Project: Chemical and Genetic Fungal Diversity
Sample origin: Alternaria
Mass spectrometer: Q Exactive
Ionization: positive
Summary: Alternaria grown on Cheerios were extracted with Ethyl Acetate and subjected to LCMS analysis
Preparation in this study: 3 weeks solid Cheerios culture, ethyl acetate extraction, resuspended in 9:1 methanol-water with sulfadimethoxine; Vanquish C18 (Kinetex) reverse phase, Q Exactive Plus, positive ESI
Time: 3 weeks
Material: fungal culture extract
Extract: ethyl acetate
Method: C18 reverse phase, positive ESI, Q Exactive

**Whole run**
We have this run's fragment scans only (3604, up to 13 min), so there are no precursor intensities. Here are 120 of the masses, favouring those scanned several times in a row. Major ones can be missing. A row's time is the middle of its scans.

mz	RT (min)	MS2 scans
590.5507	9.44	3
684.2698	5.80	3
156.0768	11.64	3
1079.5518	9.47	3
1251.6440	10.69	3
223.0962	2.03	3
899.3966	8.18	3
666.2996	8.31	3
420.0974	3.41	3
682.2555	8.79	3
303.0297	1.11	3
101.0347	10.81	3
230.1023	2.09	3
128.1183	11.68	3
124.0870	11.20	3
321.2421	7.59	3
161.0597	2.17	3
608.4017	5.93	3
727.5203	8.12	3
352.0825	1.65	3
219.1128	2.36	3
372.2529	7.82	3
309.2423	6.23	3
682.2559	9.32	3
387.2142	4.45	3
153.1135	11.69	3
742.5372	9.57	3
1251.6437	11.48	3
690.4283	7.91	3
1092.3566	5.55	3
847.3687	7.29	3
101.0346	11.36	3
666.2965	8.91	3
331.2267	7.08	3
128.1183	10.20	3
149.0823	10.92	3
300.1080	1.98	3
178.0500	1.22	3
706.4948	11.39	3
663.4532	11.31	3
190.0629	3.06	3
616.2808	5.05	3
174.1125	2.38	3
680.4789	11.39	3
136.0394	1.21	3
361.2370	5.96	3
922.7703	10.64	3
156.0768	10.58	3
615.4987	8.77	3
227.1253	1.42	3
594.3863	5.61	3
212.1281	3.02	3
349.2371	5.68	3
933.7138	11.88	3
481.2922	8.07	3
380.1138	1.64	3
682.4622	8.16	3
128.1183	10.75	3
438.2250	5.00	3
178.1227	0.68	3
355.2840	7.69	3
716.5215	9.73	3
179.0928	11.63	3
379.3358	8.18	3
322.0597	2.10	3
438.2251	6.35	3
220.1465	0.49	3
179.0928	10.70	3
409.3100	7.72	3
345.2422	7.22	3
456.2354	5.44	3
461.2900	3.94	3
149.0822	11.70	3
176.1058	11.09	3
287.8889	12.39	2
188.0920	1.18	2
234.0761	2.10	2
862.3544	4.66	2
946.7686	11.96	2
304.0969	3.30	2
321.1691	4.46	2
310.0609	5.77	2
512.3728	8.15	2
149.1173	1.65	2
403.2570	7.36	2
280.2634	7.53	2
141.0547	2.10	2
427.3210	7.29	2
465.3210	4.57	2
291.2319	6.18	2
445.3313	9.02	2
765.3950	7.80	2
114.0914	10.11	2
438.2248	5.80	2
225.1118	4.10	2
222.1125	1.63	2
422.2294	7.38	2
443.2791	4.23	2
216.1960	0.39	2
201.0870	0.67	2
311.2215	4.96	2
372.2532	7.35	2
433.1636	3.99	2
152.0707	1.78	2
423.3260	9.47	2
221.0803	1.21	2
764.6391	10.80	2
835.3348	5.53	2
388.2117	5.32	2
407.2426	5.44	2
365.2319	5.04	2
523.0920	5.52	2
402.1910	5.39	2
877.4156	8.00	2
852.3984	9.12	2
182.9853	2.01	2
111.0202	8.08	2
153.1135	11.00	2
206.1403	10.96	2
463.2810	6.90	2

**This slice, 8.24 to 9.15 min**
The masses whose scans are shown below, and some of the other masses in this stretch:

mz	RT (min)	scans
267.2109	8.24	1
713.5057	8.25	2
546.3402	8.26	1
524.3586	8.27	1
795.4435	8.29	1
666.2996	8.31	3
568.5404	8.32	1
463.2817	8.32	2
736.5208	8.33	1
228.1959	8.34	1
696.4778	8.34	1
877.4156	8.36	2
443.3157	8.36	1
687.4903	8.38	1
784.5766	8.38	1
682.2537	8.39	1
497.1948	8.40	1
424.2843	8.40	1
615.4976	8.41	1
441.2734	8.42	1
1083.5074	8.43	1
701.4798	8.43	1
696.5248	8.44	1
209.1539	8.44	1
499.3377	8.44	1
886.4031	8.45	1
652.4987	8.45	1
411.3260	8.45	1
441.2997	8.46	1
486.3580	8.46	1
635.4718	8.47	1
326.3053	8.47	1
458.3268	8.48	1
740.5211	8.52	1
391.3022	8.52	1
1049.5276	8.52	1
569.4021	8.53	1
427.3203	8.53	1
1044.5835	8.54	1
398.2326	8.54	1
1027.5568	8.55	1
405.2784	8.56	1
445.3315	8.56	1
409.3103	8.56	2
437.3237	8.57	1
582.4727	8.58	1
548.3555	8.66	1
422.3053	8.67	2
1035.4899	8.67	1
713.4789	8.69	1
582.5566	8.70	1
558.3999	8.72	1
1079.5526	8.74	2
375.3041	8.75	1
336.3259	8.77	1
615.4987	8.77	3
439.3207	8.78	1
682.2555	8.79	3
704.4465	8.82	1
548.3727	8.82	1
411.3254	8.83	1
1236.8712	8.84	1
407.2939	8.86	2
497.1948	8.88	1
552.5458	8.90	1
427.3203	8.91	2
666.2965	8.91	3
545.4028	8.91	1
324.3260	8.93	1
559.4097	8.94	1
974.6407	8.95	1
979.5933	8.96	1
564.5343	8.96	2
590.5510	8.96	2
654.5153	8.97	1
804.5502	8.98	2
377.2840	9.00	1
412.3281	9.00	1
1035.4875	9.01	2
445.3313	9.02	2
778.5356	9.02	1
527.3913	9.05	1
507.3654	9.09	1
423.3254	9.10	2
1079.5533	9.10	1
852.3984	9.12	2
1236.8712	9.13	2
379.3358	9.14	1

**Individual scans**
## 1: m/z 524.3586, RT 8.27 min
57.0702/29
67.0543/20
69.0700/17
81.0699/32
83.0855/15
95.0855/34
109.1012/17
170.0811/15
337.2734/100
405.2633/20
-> Assigned product ions: 337.2734 C21H37O3+, 95.0855 C7H11+. Best ion formula, uncertain: C29H50NO7+.

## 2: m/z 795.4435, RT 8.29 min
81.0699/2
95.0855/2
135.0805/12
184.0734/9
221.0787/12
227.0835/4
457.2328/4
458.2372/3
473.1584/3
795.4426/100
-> By mass alone: 135.0805 C9H11O+, 95.0855 C7H11+, 81.0699 C6H9+.

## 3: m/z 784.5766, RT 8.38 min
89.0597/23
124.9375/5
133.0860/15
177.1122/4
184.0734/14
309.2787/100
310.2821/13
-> Likely formula C40H78O13 ([M+NH4]+, ion C40H82NO13+). This scan alone may not settle the call.
Possible structures for C40H78O13 [M+NH4]+ (probability): CCCCCCCCC=CCCCCCCCC(=O)OCCOCCOCCOCCOCCOCCOCCOCCOCCOCCOCCO (in silico), p=16% | none of these, p=84%

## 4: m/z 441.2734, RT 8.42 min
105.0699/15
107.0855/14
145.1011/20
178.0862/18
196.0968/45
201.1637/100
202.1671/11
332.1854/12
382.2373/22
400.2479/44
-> Best ion formula, uncertain: C26H37N2O4+. Another ion of the same compound would help confirm this.

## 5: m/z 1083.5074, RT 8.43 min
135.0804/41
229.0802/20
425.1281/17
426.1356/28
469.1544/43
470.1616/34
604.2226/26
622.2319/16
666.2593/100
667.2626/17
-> By mass alone: 135.0804 C9H11O+.

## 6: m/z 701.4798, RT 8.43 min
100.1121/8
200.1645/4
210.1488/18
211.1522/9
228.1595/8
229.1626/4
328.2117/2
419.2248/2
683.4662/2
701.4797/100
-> Composition C36H70NaO11+; not identified further. Another ion of the same compound would help confirm this.

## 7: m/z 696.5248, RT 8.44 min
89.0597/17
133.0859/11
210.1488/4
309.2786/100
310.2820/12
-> [M+NH4]+ of C36H70O11; a weak lead is CCCCCCCCC=CCCCCCCCC(=O)OCCOCCOCCOCCOCCOCCOCCOCCOCCO or something close to it.

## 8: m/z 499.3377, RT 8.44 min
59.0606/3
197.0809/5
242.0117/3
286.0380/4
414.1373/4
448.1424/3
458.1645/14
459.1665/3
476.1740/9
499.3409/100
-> Best ion formula, uncertain: C29H48NaO5+. This scan alone may not settle the call.

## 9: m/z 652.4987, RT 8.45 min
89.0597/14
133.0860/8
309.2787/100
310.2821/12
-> [M+NH4]+ of C34H66O10; a weak lead is CCCCCCCCC=CCCCCCCCC(=O)OCCOCCOCCOCCOCCOCCOCCOCCO or something close to it.

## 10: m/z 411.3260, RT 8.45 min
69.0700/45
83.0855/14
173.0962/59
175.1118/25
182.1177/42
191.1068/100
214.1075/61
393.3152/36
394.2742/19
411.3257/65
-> Mass differences fit H2O to 393.3152. [M+H]+ of C28H42O2; a weak lead is CC(C)C(C)C=CC(C)C1CCC2C3=C(CCC21C)C1(C)CCC(O)CC1=CC3=O or something close to it.
Possible structures (probability): CC(C)C(C)C=CC(C)C1CCC2C3=C(CCC21C)C1(C)CCC(O)CC1=CC3=O as [M+H]+, p=36% | Ergosterol peroxide, CC(C)C(C)C=CC(C)C1CCC2C1(C)CCC1C23C=CC2(CC(O)CCC12C)OO3 as [M+H-H2O]+, p=5% | none of these, p=59%

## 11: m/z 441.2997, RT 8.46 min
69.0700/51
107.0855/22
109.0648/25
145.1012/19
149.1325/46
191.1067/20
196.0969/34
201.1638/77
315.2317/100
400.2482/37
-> Assigned product ions: 315.2317 C21H31O2+, 201.1638 C15H21+. Likely formula C28H40O4 ([M+H]+, ion C28H41O4+).
Possible structures for C28H40O4 [M+H]+ (probability): Jiangxienone, CC(C)C(C)C=CC(C)C1CCC2C(=CC(=O)OC3(C)CCC=CC3=O)C(=O)CCC21C, p=16% | none of these, p=84%

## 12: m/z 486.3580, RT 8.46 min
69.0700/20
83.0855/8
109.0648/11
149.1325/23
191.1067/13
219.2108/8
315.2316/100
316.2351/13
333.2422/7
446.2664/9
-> Best ion formula, uncertain: C30H48NO4+. Another ion of the same compound would help confirm this.

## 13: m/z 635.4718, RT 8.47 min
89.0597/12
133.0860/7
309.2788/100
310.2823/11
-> Elutes with scan 9, and together they fit one molecule, C34H66O10, as [M+NH4]+ there and [M+H]+ here. [M+H]+ of C34H66O10; a weak lead is CCCCCCCCC=CCCCCCCCC(=O)OCCOCCOCCOCCOCCOCCOCCOCCO or something close to it. Class: Fatty Acyls.

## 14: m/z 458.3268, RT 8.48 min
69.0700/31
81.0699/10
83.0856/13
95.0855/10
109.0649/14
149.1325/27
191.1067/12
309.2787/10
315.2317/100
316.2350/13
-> Assigned product ions: 315.2317 C21H31O2+, 191.1067 C12H15O2+, 149.1325 C11H17+, 109.0649 C7H9O+, 83.0856 C6H11+, 69.0700 C5H9+. Composition C28H44NO4+; not identified further.

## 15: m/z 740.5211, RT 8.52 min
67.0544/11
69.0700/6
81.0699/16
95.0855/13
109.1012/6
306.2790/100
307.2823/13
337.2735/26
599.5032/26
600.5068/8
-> Mass differences fit C2H8NO4P to 599.5032. Fragment formulas: 599.5032 C39H67O4+, 306.2790 C20H36NO+. Likely formula C41H74NO8P ([M+H]+, ion C41H75NO8P+).

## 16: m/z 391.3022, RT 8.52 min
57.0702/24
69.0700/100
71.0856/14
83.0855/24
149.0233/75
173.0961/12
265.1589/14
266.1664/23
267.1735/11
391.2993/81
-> By mass alone: 83.0855 C6H11+, 71.0856 C5H11+, 69.0700 C5H9+, 57.0702 C4H9+.

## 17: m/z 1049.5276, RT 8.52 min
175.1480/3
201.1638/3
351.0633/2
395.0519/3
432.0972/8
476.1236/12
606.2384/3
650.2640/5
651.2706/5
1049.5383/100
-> Unassigned.

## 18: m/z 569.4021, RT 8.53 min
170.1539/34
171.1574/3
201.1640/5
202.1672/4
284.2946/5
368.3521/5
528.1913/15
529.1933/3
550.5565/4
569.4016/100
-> Composition C30H58NaO8+; not identified further. Another ion of the same compound would help confirm this.

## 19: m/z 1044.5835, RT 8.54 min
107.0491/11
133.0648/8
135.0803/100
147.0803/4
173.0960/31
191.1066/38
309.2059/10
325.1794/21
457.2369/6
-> Fragment formulas: 191.1066 C12H15O2+, 173.0960 C12H13O+, 135.0803 C9H11O+. Likely formula C63H78O12 ([M+NH4]+, ion C63H82NO12+).

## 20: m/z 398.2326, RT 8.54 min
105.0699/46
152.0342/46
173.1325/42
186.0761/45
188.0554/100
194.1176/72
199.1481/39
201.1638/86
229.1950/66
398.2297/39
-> Best ion formula, uncertain: C24H32NO4+.
Possible structures for C24H31NO4 [M+H]+ (probability): CC=CC=CC1C=CC2CC(C)C=CC2C1(C)C(O)=C1C(=O)NC(C(C)O)C1=O (in silico), p=12% | Altercrasin E, CC=CC1C=C2C=CC3CC(C)CCC3C2(C)C(=O)C12C(=O)NC(C(C)O)C2=O, p=4% | none of these, p=84%

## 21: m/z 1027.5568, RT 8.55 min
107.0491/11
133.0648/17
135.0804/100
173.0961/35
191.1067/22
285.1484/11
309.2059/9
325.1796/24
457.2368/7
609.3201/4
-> Appears at about the same time as scan 19, and the two masses fit one molecule, C63H78O12, as [M+NH4]+ there and [M+H]+ here. That would make the ion C63H79O12+.

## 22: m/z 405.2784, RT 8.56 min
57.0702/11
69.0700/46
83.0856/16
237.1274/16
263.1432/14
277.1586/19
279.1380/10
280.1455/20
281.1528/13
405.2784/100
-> Best ion formula, uncertain: C28H37O2+.

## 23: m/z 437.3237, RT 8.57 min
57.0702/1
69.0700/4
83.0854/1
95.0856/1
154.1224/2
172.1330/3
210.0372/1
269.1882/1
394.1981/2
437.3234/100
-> By mass alone: 172.1330 C9H18NO2+, 154.1224 C9H16NO+, 95.0856 C7H11+, 83.0854 C6H11+, 69.0700 C5H9+.

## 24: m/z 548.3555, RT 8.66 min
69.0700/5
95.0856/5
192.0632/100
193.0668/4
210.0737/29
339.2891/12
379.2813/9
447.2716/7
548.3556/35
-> Likely formula C29H51NO7 ([M+Na]+, ion C29H51NNaO7+).

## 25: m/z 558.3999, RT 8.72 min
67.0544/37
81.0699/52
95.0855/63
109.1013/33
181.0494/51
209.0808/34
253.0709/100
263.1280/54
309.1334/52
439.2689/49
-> Likely formula C30H52O8 ([M+NH4]+, ion C30H56NO8+). Class: Carboxylic acids and derivatives.

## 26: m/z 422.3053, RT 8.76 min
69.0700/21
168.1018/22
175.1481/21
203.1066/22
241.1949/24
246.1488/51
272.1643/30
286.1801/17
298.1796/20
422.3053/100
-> Fragment formulas: 272.1643 C17H22NO2+, 246.1488 C15H20NO2+. Best ion formula, uncertain: C28H40NO2+.

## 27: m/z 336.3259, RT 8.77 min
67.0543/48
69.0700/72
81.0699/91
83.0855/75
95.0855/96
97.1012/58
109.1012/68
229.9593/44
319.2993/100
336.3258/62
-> Likely formula C22H41NO ([M+H]+, ion C22H42NO+).

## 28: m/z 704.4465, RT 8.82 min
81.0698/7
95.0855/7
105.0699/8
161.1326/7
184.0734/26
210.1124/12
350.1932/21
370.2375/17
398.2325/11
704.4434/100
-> By mass alone: 161.1326 C12H17+, 105.0699 C8H9+, 95.0855 C7H11+, 81.0698 C6H9+.

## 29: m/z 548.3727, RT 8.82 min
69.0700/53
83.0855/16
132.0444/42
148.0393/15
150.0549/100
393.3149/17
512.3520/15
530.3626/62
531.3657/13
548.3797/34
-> Best ion formula, uncertain: C35H50NO4+.

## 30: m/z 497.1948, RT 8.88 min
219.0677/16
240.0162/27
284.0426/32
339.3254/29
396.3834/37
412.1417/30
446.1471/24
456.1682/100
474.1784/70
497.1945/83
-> Unknown.

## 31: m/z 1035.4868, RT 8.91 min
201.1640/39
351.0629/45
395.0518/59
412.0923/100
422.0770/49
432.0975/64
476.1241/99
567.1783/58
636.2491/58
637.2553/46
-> Unknown.

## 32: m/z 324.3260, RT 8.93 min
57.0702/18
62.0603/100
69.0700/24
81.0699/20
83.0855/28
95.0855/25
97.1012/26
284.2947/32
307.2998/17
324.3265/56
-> Composition C21H42NO+; not identified further.

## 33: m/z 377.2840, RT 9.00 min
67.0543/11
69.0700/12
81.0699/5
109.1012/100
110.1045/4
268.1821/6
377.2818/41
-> Best ion formula, uncertain: C27H37O+.

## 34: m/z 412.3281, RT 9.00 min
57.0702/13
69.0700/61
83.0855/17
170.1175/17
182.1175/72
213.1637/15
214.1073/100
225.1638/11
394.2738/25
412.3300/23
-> By mass alone: 170.1175 C9H16NO2+, 83.0855 C6H11+, 69.0700 C5H9+, 57.0702 C4H9+.

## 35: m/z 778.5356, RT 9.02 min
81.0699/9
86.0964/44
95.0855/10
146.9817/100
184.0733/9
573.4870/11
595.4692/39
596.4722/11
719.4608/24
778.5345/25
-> Likely formula C42H78NO8P ([M+Na]+, ion C42H78NNaO8P+). Class: Glycerophospholipids.

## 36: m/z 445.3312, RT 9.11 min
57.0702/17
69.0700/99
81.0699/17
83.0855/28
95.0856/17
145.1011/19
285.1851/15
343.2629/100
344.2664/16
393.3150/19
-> Likely formula C28H44O4 ([M+H]+, ion C28H45O4+).

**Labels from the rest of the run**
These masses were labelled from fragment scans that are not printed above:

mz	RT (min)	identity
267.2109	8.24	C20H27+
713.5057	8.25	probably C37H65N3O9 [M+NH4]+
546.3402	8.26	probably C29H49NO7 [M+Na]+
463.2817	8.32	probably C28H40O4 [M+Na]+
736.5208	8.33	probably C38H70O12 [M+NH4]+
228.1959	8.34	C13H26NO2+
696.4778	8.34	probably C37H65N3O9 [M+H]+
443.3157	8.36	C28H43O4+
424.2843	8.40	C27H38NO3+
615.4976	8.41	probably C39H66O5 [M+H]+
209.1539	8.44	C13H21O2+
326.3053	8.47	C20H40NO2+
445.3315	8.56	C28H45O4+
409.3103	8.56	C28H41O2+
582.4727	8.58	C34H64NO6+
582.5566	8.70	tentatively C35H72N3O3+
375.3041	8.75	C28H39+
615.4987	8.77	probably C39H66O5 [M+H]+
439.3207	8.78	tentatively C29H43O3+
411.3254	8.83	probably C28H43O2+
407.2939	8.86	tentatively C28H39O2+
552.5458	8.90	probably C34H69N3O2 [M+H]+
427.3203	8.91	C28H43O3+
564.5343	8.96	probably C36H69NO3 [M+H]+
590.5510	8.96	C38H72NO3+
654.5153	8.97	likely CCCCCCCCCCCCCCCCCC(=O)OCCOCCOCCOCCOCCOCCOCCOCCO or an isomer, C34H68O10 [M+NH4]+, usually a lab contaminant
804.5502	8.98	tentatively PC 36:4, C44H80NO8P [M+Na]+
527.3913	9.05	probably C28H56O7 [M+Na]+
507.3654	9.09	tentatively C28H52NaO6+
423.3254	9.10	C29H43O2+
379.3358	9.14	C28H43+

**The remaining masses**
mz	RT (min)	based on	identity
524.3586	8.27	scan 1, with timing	probably [M+H]+ of the molecule that gives 546.3402 (C29H49NO7)
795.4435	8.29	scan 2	unknown
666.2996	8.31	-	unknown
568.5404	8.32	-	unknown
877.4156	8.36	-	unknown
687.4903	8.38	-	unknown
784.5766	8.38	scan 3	probably C40H78O13 [M+NH4]+
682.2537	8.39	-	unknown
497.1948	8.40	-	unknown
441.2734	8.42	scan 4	tentatively C26H37N2O4+
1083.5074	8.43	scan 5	unknown
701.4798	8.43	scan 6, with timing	probably [M+Na]+ of the molecule that gives 696.5248 (C36H70O11), usually a lab contaminant
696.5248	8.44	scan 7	tentatively CCCCCCCCC=CCCCCCCCC(=O)OCCOCCOCCOCCOCCOCCOCCOCCOCCO or an isomer, C36H70O11 [M+NH4]+, usually a lab contaminant
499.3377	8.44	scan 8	tentatively C29H48NaO5+
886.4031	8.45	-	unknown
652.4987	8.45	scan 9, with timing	probably [M+NH4]+ of the molecule that gives 635.4718 (C34H66O10), usually a lab contaminant
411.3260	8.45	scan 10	tentatively CC(C)C(C)C=CC(C)C1CCC2C3=C(CCC21C)C1(C)CCC(O)CC1=CC3=O or an isomer, C28H42O2 [M+H]+
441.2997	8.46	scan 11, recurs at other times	probably C28H40O4 [M+H]+ (perhaps background, or a peak's tail)
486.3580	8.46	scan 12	tentatively C30H48NO4+
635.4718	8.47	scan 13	tentatively CCCCCCCCC=CCCCCCCCC(=O)OCCOCCOCCOCCOCCOCCOCCOCCO or an isomer, C34H66O10 [M+H]+, usually a lab contaminant
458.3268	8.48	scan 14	C28H44NO4+
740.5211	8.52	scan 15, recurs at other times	probably C41H74NO8P [M+H]+ (perhaps background, or a peak's tail)
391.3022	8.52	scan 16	unknown
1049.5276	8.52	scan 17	unknown
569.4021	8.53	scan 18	probably C30H58NaO8+
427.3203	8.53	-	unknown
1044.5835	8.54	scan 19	probably C63H78O12 [M+NH4]+
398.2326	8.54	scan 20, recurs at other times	tentatively C24H32NO4+ (perhaps background, or a peak's tail)
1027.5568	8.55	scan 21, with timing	probably [M+H]+ of the molecule that gives 1044.5835 (C63H78O12)
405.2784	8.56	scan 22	tentatively C28H37O2+
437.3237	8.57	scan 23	unknown
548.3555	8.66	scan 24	probably C29H51NO7 [M+Na]+
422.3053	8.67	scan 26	tentatively C28H40NO2+
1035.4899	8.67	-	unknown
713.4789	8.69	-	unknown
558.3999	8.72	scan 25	probably C30H52O8 [M+NH4]+
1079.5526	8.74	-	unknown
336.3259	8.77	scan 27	probably C22H41NO [M+H]+
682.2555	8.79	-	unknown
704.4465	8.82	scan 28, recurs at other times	unknown (perhaps background, or a peak's tail)
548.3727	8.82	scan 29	tentatively C35H50NO4+
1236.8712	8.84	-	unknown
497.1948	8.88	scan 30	unknown
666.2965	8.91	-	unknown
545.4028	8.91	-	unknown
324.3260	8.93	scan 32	C21H42NO+
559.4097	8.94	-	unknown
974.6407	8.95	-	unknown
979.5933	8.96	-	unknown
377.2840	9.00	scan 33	tentatively C27H37O+
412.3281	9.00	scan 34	unknown
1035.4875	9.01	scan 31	unknown
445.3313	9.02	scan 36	probably C28H44O4 [M+H]+
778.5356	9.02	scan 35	probably C42H78NO8P [M+Na]+
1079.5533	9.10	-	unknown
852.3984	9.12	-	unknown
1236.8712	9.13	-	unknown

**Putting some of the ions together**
- At 8.26 min, 2 masses probably come from one molecule, C29H49NO7: 546.3402 [M+Na]+ and 524.3586 [M+H]+.
- At 8.44 min, 2 masses probably come from one molecule, tentatively CCCCCCCCC=CCCCCCCCC(=O)OCCOCCOCCOCCOCCOCCOCCOCCOCCO or an isomer (C36H70O11), usually a lab contaminant: 696.5248 [M+NH4]+ and 701.4798 [M+Na]+.
- At 8.47 min, 2 masses probably come from one molecule, tentatively CCCCCCCCC=CCCCCCCCC(=O)OCCOCCOCCOCCOCCOCCOCCOCCO or an isomer (C34H66O10), usually a lab contaminant: 635.4718 [M+H]+ and 652.4987 [M+NH4]+.
- At 8.54 min, 2 masses probably come from one molecule, C63H78O12: 1044.5835 [M+NH4]+ and 1027.5568 [M+H]+.